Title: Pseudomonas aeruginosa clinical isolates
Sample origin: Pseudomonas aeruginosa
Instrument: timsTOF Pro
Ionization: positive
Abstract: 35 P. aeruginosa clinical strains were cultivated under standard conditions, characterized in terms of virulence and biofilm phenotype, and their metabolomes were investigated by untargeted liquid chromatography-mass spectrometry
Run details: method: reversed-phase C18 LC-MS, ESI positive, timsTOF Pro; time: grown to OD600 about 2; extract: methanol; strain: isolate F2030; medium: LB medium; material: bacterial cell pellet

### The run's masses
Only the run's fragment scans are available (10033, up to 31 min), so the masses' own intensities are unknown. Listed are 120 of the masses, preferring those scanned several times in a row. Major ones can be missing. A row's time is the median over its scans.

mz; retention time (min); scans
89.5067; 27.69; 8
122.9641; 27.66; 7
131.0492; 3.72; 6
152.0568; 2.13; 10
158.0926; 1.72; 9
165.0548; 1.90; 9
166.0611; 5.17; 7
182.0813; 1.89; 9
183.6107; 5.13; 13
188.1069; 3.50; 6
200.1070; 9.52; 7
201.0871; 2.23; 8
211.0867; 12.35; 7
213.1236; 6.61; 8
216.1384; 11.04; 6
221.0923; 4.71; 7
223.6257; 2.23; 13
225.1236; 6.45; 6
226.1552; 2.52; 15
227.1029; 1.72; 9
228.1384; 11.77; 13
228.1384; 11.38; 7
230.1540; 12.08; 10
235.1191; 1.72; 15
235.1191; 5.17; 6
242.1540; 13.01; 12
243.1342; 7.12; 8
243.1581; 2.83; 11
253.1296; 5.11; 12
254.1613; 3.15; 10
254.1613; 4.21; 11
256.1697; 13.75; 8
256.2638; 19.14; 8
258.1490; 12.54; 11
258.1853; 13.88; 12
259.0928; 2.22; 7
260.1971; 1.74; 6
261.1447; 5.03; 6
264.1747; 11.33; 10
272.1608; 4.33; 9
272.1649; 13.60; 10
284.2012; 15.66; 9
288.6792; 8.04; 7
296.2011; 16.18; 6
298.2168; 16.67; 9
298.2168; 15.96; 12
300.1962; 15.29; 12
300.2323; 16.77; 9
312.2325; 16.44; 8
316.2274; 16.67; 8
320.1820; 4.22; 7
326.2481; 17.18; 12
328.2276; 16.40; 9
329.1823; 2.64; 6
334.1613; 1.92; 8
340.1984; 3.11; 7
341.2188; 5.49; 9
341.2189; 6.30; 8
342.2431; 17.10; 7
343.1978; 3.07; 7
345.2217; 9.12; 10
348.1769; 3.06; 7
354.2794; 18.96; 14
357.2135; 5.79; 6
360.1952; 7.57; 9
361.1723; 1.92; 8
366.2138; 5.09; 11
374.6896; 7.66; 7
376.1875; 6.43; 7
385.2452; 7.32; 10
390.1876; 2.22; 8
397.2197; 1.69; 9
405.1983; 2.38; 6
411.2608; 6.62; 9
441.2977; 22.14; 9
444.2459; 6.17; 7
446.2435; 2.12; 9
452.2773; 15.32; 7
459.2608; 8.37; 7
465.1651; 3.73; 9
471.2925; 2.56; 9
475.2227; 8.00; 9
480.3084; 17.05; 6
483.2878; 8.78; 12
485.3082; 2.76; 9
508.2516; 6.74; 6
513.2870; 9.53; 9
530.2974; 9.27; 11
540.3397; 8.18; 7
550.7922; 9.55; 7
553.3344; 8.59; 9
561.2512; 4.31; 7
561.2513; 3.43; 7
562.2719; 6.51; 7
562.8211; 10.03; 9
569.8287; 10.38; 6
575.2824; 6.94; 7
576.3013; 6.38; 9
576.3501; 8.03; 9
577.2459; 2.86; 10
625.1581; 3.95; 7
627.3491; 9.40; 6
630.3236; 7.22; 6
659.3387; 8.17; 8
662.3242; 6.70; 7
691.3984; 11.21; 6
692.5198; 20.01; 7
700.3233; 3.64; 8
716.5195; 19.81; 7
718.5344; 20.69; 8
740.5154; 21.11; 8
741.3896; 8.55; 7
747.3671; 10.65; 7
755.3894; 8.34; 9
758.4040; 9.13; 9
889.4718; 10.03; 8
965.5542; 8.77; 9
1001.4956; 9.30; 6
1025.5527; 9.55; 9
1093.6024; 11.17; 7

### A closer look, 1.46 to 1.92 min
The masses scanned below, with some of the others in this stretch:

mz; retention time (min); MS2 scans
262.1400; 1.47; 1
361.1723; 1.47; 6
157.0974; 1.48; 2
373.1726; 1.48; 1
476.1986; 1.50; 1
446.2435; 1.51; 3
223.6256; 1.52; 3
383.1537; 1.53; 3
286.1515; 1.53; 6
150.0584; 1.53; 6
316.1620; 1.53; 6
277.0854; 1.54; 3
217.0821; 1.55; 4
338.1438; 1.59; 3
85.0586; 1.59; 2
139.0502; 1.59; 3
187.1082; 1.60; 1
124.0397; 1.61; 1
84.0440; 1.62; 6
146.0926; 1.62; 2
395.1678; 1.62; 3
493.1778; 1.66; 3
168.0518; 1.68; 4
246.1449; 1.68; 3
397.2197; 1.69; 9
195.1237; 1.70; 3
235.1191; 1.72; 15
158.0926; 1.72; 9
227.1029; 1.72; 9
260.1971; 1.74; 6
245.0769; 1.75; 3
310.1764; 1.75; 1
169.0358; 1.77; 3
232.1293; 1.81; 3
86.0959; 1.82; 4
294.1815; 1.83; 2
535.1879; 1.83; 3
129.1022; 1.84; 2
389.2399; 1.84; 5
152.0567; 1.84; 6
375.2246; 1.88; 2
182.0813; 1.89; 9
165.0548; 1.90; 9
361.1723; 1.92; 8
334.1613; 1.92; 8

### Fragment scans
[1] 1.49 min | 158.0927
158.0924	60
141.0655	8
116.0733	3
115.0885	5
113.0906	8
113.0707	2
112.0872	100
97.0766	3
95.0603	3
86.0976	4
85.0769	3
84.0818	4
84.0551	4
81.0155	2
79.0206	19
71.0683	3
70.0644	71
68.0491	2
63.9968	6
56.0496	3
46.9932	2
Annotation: C6H12N3O2+; most likely C6H11N3O2 as [M+H]+. No structure assigned. Estimated probability 0.95. Class: Carboxylic acids and derivatives.
Ranked candidates for C6H11N3O2 [M+H]+:
  30% 2-amino-5-(cyanoamino)pentanoic acid, N#CNCCCC(N)C(=O)O
  23% NC1=NCCCC(C(=O)O)N1
  4% 2-amino-2-(propyliminomethylimino)acetic acid, CCCN=CN=C(N)C(=O)O
  43% none of these
Fragment ions:
  158.0924 = C6H12N3O2+ precursor
  141.0655 = C6H9N2O2+ (loss of NH3)
  112.0872 = C5H10N3+ (loss of CH2O2)
  70.0644 = C4H8N+ (loss of C2H4N2O2)

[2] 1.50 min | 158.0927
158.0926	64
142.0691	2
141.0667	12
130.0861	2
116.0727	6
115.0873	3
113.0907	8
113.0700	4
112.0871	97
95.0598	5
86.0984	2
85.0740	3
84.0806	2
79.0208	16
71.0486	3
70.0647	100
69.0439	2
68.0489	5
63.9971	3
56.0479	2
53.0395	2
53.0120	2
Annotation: C6H12N3O2+; most likely C6H11N3O2 as [M+H]+. No structure assigned. Estimated probability 0.96. Class: Carboxylic acids and derivatives.
Ranked candidates for C6H11N3O2 [M+H]+:
  30% 2-amino-5-(cyanoamino)pentanoic acid, N#CNCCCC(N)C(=O)O
  23% NC1=NCCCC(C(=O)O)N1
  4% 2-amino-2-(propyliminomethylimino)acetic acid, CCCN=CN=C(N)C(=O)O
  43% none of these
Fragment ions:
  158.0926 = C6H12N3O2+ precursor
  141.0667 = C6H9N2O2+ (loss of NH3)
  113.0700 = C5H9N2O+ (loss of CH3NO)
  112.0871 = C5H10N3+ (loss of CH2O2)
  95.0598 = C5H7N2+ (loss of CH5NO2)
  70.0647 = C4H8N+ (loss of C2H4N2O2)
  68.0489 = C4H6N+ (loss of C2H6N2O2)

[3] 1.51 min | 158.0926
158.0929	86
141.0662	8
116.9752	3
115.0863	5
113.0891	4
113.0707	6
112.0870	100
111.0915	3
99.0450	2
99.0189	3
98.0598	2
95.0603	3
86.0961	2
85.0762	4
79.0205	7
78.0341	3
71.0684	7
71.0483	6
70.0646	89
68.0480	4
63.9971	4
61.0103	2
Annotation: Ion formula C6H12N3O2+; adduct and structure open. Estimated probability 1.00. Class: Carboxylic acids and derivatives.
Fragment ions:
  158.0929 = C6H12N3O2+ precursor
  141.0662 = C6H9N2O2+ (loss of NH3)
  115.0863 = C5H11N2O+ (loss of HNCO)
  113.0707 = C5H9N2O+ (loss of CH3NO)
  112.0870 = C5H10N3+ (loss of CH2O2)
  70.0646 = C4H8N+ (loss of C2H4N2O2)

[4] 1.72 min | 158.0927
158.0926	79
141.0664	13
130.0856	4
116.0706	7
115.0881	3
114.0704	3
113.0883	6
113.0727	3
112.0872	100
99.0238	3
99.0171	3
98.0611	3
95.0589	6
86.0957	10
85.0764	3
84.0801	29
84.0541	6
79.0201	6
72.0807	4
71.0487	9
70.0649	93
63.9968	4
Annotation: C6H12N3O2+; most likely C6H11N3O2 as [M+H]+. No structure assigned. Estimated probability 0.94. Class: Carboxylic acids and derivatives.
Ranked candidates for C6H11N3O2 [M+H]+:
  30% 2-amino-5-(cyanoamino)pentanoic acid, N#CNCCCC(N)C(=O)O
  23% NC1=NCCCC(C(=O)O)N1
  4% 2-amino-2-(propyliminomethylimino)acetic acid, CCCN=CN=C(N)C(=O)O
  43% none of these
Fragment ions:
  158.0926 = C6H12N3O2+ precursor
  141.0664 = C6H9N2O2+ (loss of NH3)
  116.0706 = C5H10NO2+ (loss of CH2N2)
  112.0872 = C5H10N3+ (loss of CH2O2)
  86.0957 = C5H12N+ (loss of CN2O2)
  84.0801 = C5H10N+ (loss of CH2N2O2)
  71.0487 = C4H7O+ (loss of C2H5N3O)
  70.0649 = C4H8N+ (loss of C2H4N2O2)

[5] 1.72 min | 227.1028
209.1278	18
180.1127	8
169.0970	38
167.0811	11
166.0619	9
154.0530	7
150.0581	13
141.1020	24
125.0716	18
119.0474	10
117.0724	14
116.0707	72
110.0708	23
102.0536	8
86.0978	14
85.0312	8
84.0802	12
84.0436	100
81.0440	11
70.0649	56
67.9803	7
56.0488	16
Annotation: Ion formula C10H15N2O4+; adduct and structure open. Estimated probability 1.00. Class: Carboxylic acids and derivatives.
Ranked candidates for C10H14N2O4 [M+H]+:
  11% Carbidopa, CC(Cc1ccc(O)c(O)c1)(NN)C(=O)O
  89% none of these
Fragment ions:
  169.0970 = C8H13N2O2+ (loss of C2H2O2)
  167.0811 = C8H11N2O2+ (loss of C2H4O2)
  141.1020 = C7H13N2O+ (loss of C3H2O3)
  125.0716 = C6H9N2O+
  116.0707 = C5H10NO2+
  84.0802 = C5H10N+
  84.0436 = C4H6NO+
  81.0440 = C4H5N2+
  70.0649 = C4H8N+
  56.0488 = C3H6N+

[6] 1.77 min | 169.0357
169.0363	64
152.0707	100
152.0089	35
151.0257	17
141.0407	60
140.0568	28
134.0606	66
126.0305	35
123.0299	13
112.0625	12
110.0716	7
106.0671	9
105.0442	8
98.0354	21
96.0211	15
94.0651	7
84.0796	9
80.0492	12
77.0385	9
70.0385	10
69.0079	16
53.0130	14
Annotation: C5H5N4O3+; most likely C5H4N4O3 as [M+H]+. No structure assigned.

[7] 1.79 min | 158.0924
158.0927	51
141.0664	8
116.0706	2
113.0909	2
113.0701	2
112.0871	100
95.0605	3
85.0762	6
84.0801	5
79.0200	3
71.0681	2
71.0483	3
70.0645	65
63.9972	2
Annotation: C6H12N3O2+; most likely C6H11N3O2 as [M+H]+. No structure assigned. Estimated probability 0.98. Class: Carboxylic acids and derivatives.
Ranked candidates for C6H11N3O2 [M+H]+:
  30% 2-amino-5-(cyanoamino)pentanoic acid, N#CNCCCC(N)C(=O)O
  23% NC1=NCCCC(C(=O)O)N1
  4% 2-amino-2-(propyliminomethylimino)acetic acid, CCCN=CN=C(N)C(=O)O
  43% none of these
Fragment ions:
  158.0927 = C6H12N3O2+ precursor
  141.0664 = C6H9N2O2+ (loss of NH3)
  112.0871 = C5H10N3+ (loss of CH2O2)
  85.0762 = C4H9N2+ (loss of C2H3NO2)
  84.0801 = C5H10N+ (loss of CH2N2O2)
  70.0645 = C4H8N+ (loss of C2H4N2O2)

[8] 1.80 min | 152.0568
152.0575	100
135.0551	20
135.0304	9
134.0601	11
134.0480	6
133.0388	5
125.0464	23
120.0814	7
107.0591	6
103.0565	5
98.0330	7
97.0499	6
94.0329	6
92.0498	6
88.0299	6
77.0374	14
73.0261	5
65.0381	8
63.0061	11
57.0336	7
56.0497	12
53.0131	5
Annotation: Ion formula C5H6N5O+; adduct and structure open.

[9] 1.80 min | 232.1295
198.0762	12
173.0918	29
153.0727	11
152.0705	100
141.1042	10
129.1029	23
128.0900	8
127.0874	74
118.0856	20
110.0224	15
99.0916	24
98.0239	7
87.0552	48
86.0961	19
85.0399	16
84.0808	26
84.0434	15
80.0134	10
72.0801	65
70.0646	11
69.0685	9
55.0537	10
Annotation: Tentatively Asn-Val, CC(C)C(NC(=O)C(N)CC(N)=O)C(=O)O or a related isomer (C9H17N3O4, [M+H]+). Estimated probability 0.67. Class: Carboxylic acids and derivatives.
Fragment ions:
  173.0918 = C7H13N2O3+ (loss of C2H5NO)
  152.0705 = C8H10NO2+
  129.1029 = C6H13N2O+
  127.0874 = C6H11N2O+
  118.0856 = C5H12NO2+
  99.0916 = C5H11N2+
  98.0239 = C4H4NO2+
  87.0552 = C3H7N2O+
  86.0961 = C5H12N+
  85.0399 = C3H5N2O+
  84.0808 = C5H10N+
  80.0134 = C4H2NO+
  72.0801 = C4H10N+
  70.0646 = C4H8N+
  55.0537 = C4H7+

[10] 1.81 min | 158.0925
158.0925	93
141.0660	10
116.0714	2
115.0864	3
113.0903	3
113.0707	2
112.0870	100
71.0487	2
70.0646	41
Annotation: C6H12N3O2+; most likely C6H11N3O2 as [M+H]+. No structure assigned. Estimated probability 0.98. Class: Carboxylic acids and derivatives.
Ranked candidates for C6H11N3O2 [M+H]+:
  30% 2-amino-5-(cyanoamino)pentanoic acid, N#CNCCCC(N)C(=O)O
  23% NC1=NCCCC(C(=O)O)N1
  4% 2-amino-2-(propyliminomethylimino)acetic acid, CCCN=CN=C(N)C(=O)O
  43% none of these
Fragment ions:
  158.0925 = C6H12N3O2+ precursor
  141.0660 = C6H9N2O2+ (loss of NH3)
  112.0870 = C5H10N3+ (loss of CH2O2)
  70.0646 = C4H8N+ (loss of C2H4N2O2)

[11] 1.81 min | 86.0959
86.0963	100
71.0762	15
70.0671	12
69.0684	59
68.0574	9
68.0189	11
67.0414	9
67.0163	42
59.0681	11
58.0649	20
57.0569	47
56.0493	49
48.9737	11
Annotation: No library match. No confident formula. Losses from the precursor: NH3 to 69.0684, C2H4 to 58.0649. Small ions: 58.0649 C3H8N+, 56.0493 C3H6N+.

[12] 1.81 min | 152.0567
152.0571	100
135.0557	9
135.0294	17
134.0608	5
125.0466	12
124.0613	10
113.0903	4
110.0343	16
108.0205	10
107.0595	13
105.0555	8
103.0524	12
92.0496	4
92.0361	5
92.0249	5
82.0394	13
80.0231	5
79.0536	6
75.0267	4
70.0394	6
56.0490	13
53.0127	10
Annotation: Ion formula C5H6N5O+; adduct and structure open.

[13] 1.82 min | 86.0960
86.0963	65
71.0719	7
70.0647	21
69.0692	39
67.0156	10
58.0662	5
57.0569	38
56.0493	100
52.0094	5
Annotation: C5H12N+; most likely C5H11N as [M+H]+. No structure assigned. Estimated probability 0.90.
Ranked candidates for C5H11N [M+H]+:
  11% pentan-2-imine, CCCC(C)=N
  7% 2-methylbutan-1-imine, CCC(C)C=N
  82% none of these
Fragment ions:
  86.0963 = C5H12N+ precursor
  70.0647 = C4H8N+ (loss of CH4)
  69.0692 = C5H9+ (loss of NH3)
  56.0493 = C3H6N+ (loss of C2H6)

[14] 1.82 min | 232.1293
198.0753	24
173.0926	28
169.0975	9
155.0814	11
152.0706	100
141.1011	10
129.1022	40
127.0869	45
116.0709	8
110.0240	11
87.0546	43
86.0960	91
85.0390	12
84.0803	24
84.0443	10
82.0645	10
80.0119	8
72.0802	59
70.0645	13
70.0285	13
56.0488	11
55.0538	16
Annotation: C9H18N3O4+; most likely C9H17N3O4 as [M+H]+. No structure assigned. Estimated probability 0.95. Class: Carboxylic acids and derivatives.
Ranked candidates for C9H17N3O4 [M+H]+:
  32% Asn-Val, CC(C)C(NC(=O)C(N)CC(N)=O)C(=O)O
  68% none of these
Fragment ions:
  173.0926 = C7H13N2O3+ (loss of C2H5NO)
  169.0975 = C8H13N2O2+ (loss of CH5NO2)
  155.0814 = C7H11N2O2+ (loss of C2H7NO2)
  152.0706 = C8H10NO2+
  129.1022 = C6H13N2O+
  127.0869 = C6H11N2O+
  116.0709 = C5H10NO2+
  110.0240 = C5H4NO2+
  87.0546 = C3H7N2O+
  86.0960 = C5H12N+
  85.0390 = C3H5N2O+
  84.0803 = C5H10N+
  84.0443 = C4H6NO+
  82.0645 = C5H8N+
  72.0802 = C4H10N+
  70.0645 = C4H8N+
  70.0285 = C3H4NO+
  56.0488 = C3H6N+
  55.0538 = C4H7+

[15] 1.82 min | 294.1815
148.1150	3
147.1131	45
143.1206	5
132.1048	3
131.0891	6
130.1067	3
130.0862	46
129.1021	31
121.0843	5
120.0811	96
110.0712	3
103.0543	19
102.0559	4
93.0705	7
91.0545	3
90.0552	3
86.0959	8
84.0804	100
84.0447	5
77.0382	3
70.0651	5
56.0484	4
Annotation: [M+H]+ of C15H23N3O3; probably phenylalanyllysine, NCCCCC(NC(=O)C(N)Cc1ccccc1)C(=O)O or a near isomer. Estimated probability 0.73. Class: Carboxylic acids and derivatives.
Fragment ions:
  147.1131 = C6H15N2O2+
  130.0862 = C6H12NO2+
  129.1021 = C6H13N2O+
  120.0811 = C8H10N+
  103.0543 = C8H7+
  93.0705 = C7H9+
  86.0959 = C5H12N+
  84.0804 = C5H10N+
  84.0447 = C4H6NO+
  70.0651 = C4H8N+

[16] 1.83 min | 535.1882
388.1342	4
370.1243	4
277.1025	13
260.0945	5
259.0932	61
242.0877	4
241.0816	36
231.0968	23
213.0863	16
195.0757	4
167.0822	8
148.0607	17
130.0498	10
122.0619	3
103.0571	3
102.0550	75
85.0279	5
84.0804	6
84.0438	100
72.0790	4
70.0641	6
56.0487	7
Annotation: C20H31N4O13+; most likely C20H30N4O13 as [M+H]+. No structure assigned. Estimated probability 0.99.
Ranked candidates for C20H30N4O13 [M+H]+:
  12% NC(CCC(=O)O)C(=O)NC(CCC(=O)O)C(=O)NC(CCC(=O)O)C(=O)NC(CCC(=O)O)C(=O)O (in silico)
  6% NC(CCC(=O)NC(CCC(=O)O)C(=O)NC(CCC(=O)NC(CCC(=O)O)C(=O)O)C(=O)O)C(=O)O
  3% NC(CCC(=O)O)C(=O)NC(CCC(=O)NC(CCC(=O)NC(CCC(=O)O)C(=O)O)C(=O)O)C(=O)O
  79% none of these
Fragment ions:
  370.1243 = C15H20N3O8+
  277.1025 = C10H17N2O7+
  259.0932 = C10H15N2O6+
  241.0816 = C10H13N2O5+
  231.0968 = C9H15N2O5+
  213.0863 = C9H13N2O4+
  167.0822 = C8H11N2O2+
  148.0607 = C5H10NO4+
  130.0498 = C5H8NO3+
  102.0550 = C4H8NO2+
  85.0279 = C4H5O2+
  84.0804 = C5H10N+
  84.0438 = C4H6NO+
  56.0487 = C3H6N+

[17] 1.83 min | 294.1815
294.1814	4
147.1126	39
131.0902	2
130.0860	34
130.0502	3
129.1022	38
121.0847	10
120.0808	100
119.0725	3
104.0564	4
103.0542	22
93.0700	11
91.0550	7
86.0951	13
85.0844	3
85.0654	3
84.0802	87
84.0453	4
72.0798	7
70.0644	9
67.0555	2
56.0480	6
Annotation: [M+H]+ of C15H23N3O3; probably phenylalanyllysine, NCCCCC(NC(=O)C(N)Cc1ccccc1)C(=O)O or a near isomer. Estimated probability 0.72. Class: Carboxylic acids and derivatives.
Fragment ions:
  294.1814 = C15H24N3O3+ precursor
  147.1126 = C6H15N2O2+
  130.0860 = C6H12NO2+
  129.1022 = C6H13N2O+
  120.0808 = C8H10N+
  103.0542 = C8H7+
  93.0700 = C7H9+
  91.0550 = C7H7+
  84.0802 = C5H10N+
  70.0644 = C4H8N+

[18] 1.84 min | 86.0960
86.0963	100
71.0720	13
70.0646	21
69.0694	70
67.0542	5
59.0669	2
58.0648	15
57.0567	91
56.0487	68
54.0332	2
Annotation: C5H12N+; most likely C5H11N as [M+H]+. No structure assigned. Estimated probability 0.92.
Ranked candidates for C5H11N [M+H]+:
  12% pentan-2-imine, CCCC(C)=N
  7% 2-methylbutan-1-imine, CCC(C)C=N
  81% none of these
Fragment ions:
  86.0963 = C5H12N+ precursor
  70.0646 = C4H8N+ (loss of CH4)
  69.0694 = C5H9+ (loss of NH3)
  58.0648 = C3H8N+ (loss of C2H4)
  56.0487 = C3H6N+ (loss of C2H6)

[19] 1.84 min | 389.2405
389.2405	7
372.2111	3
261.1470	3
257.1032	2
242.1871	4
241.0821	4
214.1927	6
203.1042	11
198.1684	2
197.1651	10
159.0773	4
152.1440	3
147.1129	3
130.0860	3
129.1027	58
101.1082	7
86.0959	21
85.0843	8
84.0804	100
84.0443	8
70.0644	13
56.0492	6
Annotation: Tentatively Lys-Ile-Glu, CCC(C)C(NC(=O)C(N)CCCCN)C(=O)NC(CCC(=O)O)C(=O)O or a related isomer (C17H32N4O6, [M+H]+). Estimated probability 0.51. Class: Polypeptides.
Ranked candidates for C17H32N4O6 [M+H]+:
  29% Lys-Ile-Glu, CCC(C)C(NC(=O)C(N)CCCCN)C(=O)NC(CCC(=O)O)C(=O)O
  9% Lys-Leu-Glu, CC(C)CC(NC(=O)C(N)CCCCN)C(=O)NC(CCC(=O)O)C(=O)O
  62% none of these
Fragment ions:
  389.2405 = C17H33N4O6+ precursor
  242.1871 = C12H24N3O2+
  197.1651 = C11H21N2O+
  129.1027 = C6H13N2O+
  101.1082 = C5H13N2+
  86.0959 = C5H12N+
  84.0804 = C5H10N+
  84.0443 = C4H6NO+
  70.0644 = C4H8N+
  56.0492 = C3H6N+

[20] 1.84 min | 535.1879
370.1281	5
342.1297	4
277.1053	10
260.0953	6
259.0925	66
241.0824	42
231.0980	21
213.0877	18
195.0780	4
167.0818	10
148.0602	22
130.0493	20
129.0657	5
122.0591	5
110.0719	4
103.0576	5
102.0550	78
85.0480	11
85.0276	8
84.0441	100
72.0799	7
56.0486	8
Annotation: C20H31N4O13+; most likely C20H30N4O13 as [M+H]+. No structure assigned. Estimated probability 0.99.
Ranked candidates for C20H30N4O13 [M+H]+:
  12% NC(CCC(=O)O)C(=O)NC(CCC(=O)O)C(=O)NC(CCC(=O)O)C(=O)NC(CCC(=O)O)C(=O)O (in silico)
  6% NC(CCC(=O)NC(CCC(=O)O)C(=O)NC(CCC(=O)NC(CCC(=O)O)C(=O)O)C(=O)O)C(=O)O
  3% NC(CCC(=O)O)C(=O)NC(CCC(=O)NC(CCC(=O)NC(CCC(=O)O)C(=O)O)C(=O)O)C(=O)O
  79% none of these
Fragment ions:
  342.1297 = C14H20N3O7+
  277.1053 = C13H15N3O4+•
  259.0925 = C10H15N2O6+
  241.0824 = C10H13N2O5+
  231.0980 = C9H15N2O5+
  213.0877 = C9H13N2O4+
  167.0818 = C8H11N2O2+
  148.0602 = C5H10NO4+
  130.0493 = C5H8NO3+
  129.0657 = C5H9N2O2+
  110.0719 = C5H8N3+
  102.0550 = C4H8NO2+
  85.0276 = C4H5O2+
  84.0441 = C4H6NO+
  72.0799 = C4H10N+
  56.0486 = C3H6N+

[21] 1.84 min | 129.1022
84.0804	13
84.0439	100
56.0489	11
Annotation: Ion formula C6H13N2O+; adduct and structure open. May be an in-source fragment. Estimated probability 1.00.
Fragment ions:
  84.0804 = C5H10N+ (loss of CH3NO)
  84.0439 = C4H6NO+ (loss of C2H7N)
  56.0489 = C3H6N+ (loss of C3H7NO)

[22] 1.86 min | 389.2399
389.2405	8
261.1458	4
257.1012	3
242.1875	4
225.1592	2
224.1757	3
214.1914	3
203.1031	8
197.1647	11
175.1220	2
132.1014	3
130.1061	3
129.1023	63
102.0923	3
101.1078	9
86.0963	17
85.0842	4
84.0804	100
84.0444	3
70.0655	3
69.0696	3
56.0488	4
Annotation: Tentatively Lys-Ile-Glu, CCC(C)C(NC(=O)C(N)CCCCN)C(=O)NC(CCC(=O)O)C(=O)O or a related isomer (C17H32N4O6, [M+H]+). Estimated probability 0.51. Class: Polypeptides.
Ranked candidates for C17H32N4O6 [M+H]+:
  29% Lys-Ile-Glu, CCC(C)C(NC(=O)C(N)CCCCN)C(=O)NC(CCC(=O)O)C(=O)O
  9% Lys-Leu-Glu, CC(C)CC(NC(=O)C(N)CCCCN)C(=O)NC(CCC(=O)O)C(=O)O
  62% none of these
Fragment ions:
  389.2405 = C17H33N4O6+ precursor
  203.1031 = C8H15N2O4+
  197.1647 = C11H21N2O+
  129.1023 = C6H13N2O+
  101.1078 = C5H13N2+
  86.0963 = C5H12N+
  84.0804 = C5H10N+

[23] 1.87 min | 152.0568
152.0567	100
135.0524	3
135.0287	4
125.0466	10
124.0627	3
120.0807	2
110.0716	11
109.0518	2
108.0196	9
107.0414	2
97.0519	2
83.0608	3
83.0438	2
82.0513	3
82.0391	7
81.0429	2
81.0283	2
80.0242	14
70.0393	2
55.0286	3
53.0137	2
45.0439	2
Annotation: Ion formula C5H6N5O+; adduct and structure open. This scan alone may not settle the call. Estimated probability 0.98.
Fragment ions:
  152.0567 = C5H6N5O+ precursor
  125.0466 = C4H5N4O+ (loss of HCN)
  109.0518 = C4H5N4+ (loss of HNCO)
  108.0196 = C4H2N3O+ (loss of CH4N2)
  82.0391 = C3H4N3+ (loss of C2H2N2O)
  80.0242 = C3H2N3+ (loss of C2H4N2O)
  55.0286 = C2H3N2+ (loss of C3H3N3O)
  53.0137 = C2HN2+ (loss of C3H5N3O)

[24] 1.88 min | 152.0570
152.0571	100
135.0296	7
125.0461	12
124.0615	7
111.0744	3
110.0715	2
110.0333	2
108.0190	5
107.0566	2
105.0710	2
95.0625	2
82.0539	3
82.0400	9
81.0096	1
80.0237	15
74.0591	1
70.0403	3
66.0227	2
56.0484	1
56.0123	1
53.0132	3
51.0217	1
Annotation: Ion formula C5H6N5O+; adduct and structure open. Estimated probability 1.00.
Fragment ions:
  152.0571 = C5H6N5O+ precursor
  135.0296 = C5H3N4O+ (loss of NH3)
  125.0461 = C4H5N4O+ (loss of HCN)
  108.0190 = C4H2N3O+ (loss of CH4N2)
  82.0400 = C3H4N3+ (loss of C2H2N2O)
  80.0237 = C3H2N3+ (loss of C2H4N2O)
  56.0123 = C2H2NO+ (loss of C3H4N4)
  53.0132 = C2HN2+ (loss of C3H5N3O)

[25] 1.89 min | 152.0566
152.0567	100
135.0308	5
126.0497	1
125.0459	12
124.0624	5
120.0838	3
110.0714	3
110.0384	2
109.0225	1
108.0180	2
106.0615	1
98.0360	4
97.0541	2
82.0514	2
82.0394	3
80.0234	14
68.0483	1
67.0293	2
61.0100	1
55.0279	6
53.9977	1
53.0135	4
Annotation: Ion formula C5H6N5O+; adduct and structure open. Estimated probability 1.00.
Fragment ions:
  152.0567 = C5H6N5O+ precursor
  135.0308 = C5H3N4O+ (loss of NH3)
  125.0459 = C4H5N4O+ (loss of HCN)
  82.0394 = C3H4N3+ (loss of C2H2N2O)
  80.0234 = C3H2N3+ (loss of C2H4N2O)
  67.0293 = C3H3N2+ (loss of C2H3N3O)
  53.9977 = C2NO+ (loss of C3H6N4)
  53.0135 = C2HN2+ (loss of C3H5N3O)

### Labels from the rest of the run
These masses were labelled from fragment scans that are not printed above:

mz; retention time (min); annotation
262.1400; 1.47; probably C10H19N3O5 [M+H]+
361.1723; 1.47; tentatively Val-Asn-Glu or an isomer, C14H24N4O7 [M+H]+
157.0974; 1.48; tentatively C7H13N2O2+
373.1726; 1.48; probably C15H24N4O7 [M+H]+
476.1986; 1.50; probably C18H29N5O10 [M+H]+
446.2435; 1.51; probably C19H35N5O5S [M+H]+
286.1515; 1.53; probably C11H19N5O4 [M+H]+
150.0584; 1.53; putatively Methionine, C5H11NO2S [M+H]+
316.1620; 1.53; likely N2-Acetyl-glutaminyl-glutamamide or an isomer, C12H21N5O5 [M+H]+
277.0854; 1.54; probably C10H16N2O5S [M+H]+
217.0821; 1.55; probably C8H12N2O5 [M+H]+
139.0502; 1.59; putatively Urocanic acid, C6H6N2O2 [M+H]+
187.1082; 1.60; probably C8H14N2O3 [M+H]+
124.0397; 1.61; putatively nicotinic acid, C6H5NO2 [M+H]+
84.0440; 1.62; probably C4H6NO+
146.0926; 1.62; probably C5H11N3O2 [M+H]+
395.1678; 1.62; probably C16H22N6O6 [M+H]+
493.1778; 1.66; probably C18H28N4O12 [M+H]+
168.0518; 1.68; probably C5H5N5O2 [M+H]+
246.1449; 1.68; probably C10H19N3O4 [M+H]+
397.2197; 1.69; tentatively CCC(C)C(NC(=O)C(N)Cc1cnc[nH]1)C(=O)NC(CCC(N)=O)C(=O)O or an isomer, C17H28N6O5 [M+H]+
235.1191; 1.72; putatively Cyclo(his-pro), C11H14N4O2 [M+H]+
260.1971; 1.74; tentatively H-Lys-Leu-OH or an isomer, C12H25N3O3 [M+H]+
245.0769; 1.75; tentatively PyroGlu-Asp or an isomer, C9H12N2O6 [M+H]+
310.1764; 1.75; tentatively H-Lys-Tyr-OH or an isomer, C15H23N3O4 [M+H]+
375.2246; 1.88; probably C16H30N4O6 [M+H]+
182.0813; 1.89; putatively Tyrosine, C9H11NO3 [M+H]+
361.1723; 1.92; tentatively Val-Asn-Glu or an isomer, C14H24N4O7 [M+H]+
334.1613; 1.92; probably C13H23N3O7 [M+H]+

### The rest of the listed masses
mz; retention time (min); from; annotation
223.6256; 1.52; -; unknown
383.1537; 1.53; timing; probably [M+Na]+ of the molecule that gives 361.1723 (tentatively Val-Asn-Glu or an isomer)
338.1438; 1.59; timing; probably [M+Na]+ of the molecule that gives 316.1620 (likely N2-Acetyl-glutaminyl-glutamamide or an isomer)
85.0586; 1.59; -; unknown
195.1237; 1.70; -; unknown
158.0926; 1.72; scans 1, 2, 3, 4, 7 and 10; probably C6H11N3O2 [M+H]+
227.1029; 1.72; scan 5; C10H15N2O4+
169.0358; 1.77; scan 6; probably C5H4N4O3 [M+H]+
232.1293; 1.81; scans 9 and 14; tentatively Asn-Val or an isomer, C9H17N3O4 [M+H]+
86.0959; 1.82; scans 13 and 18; probably C5H11N [M+H]+
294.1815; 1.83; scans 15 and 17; likely phenylalanyllysine or an isomer, C15H23N3O3 [M+H]+
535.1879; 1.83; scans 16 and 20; probably C20H30N4O13 [M+H]+
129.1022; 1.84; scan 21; C6H13N2O+
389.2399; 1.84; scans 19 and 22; tentatively Lys-Ile-Glu or an isomer, C17H32N4O6 [M+H]+
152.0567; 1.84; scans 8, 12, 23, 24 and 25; probably C5H6N5O+
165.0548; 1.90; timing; probably [M+H-NH3]+ of the molecule that gives 182.0813 (putatively Tyrosine)

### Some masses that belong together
- At 1.47 min, 2 masses probably come from one molecule, tentatively Val-Asn-Glu or an isomer (C14H24N4O7): 361.1723 [M+H]+ and 383.1537 [M+Na]+.
- At 1.53 min, 2 masses probably come from one molecule, likely N2-Acetyl-glutaminyl-glutamamide or an isomer (C12H21N5O5): 316.1620 [M+H]+ and 338.1438 [M+Na]+.
- At 1.89 min, 2 masses probably come from one molecule, putatively Tyrosine (C9H11NO3): 182.0813 [M+H]+ and 165.0548 [M+H-NH3]+.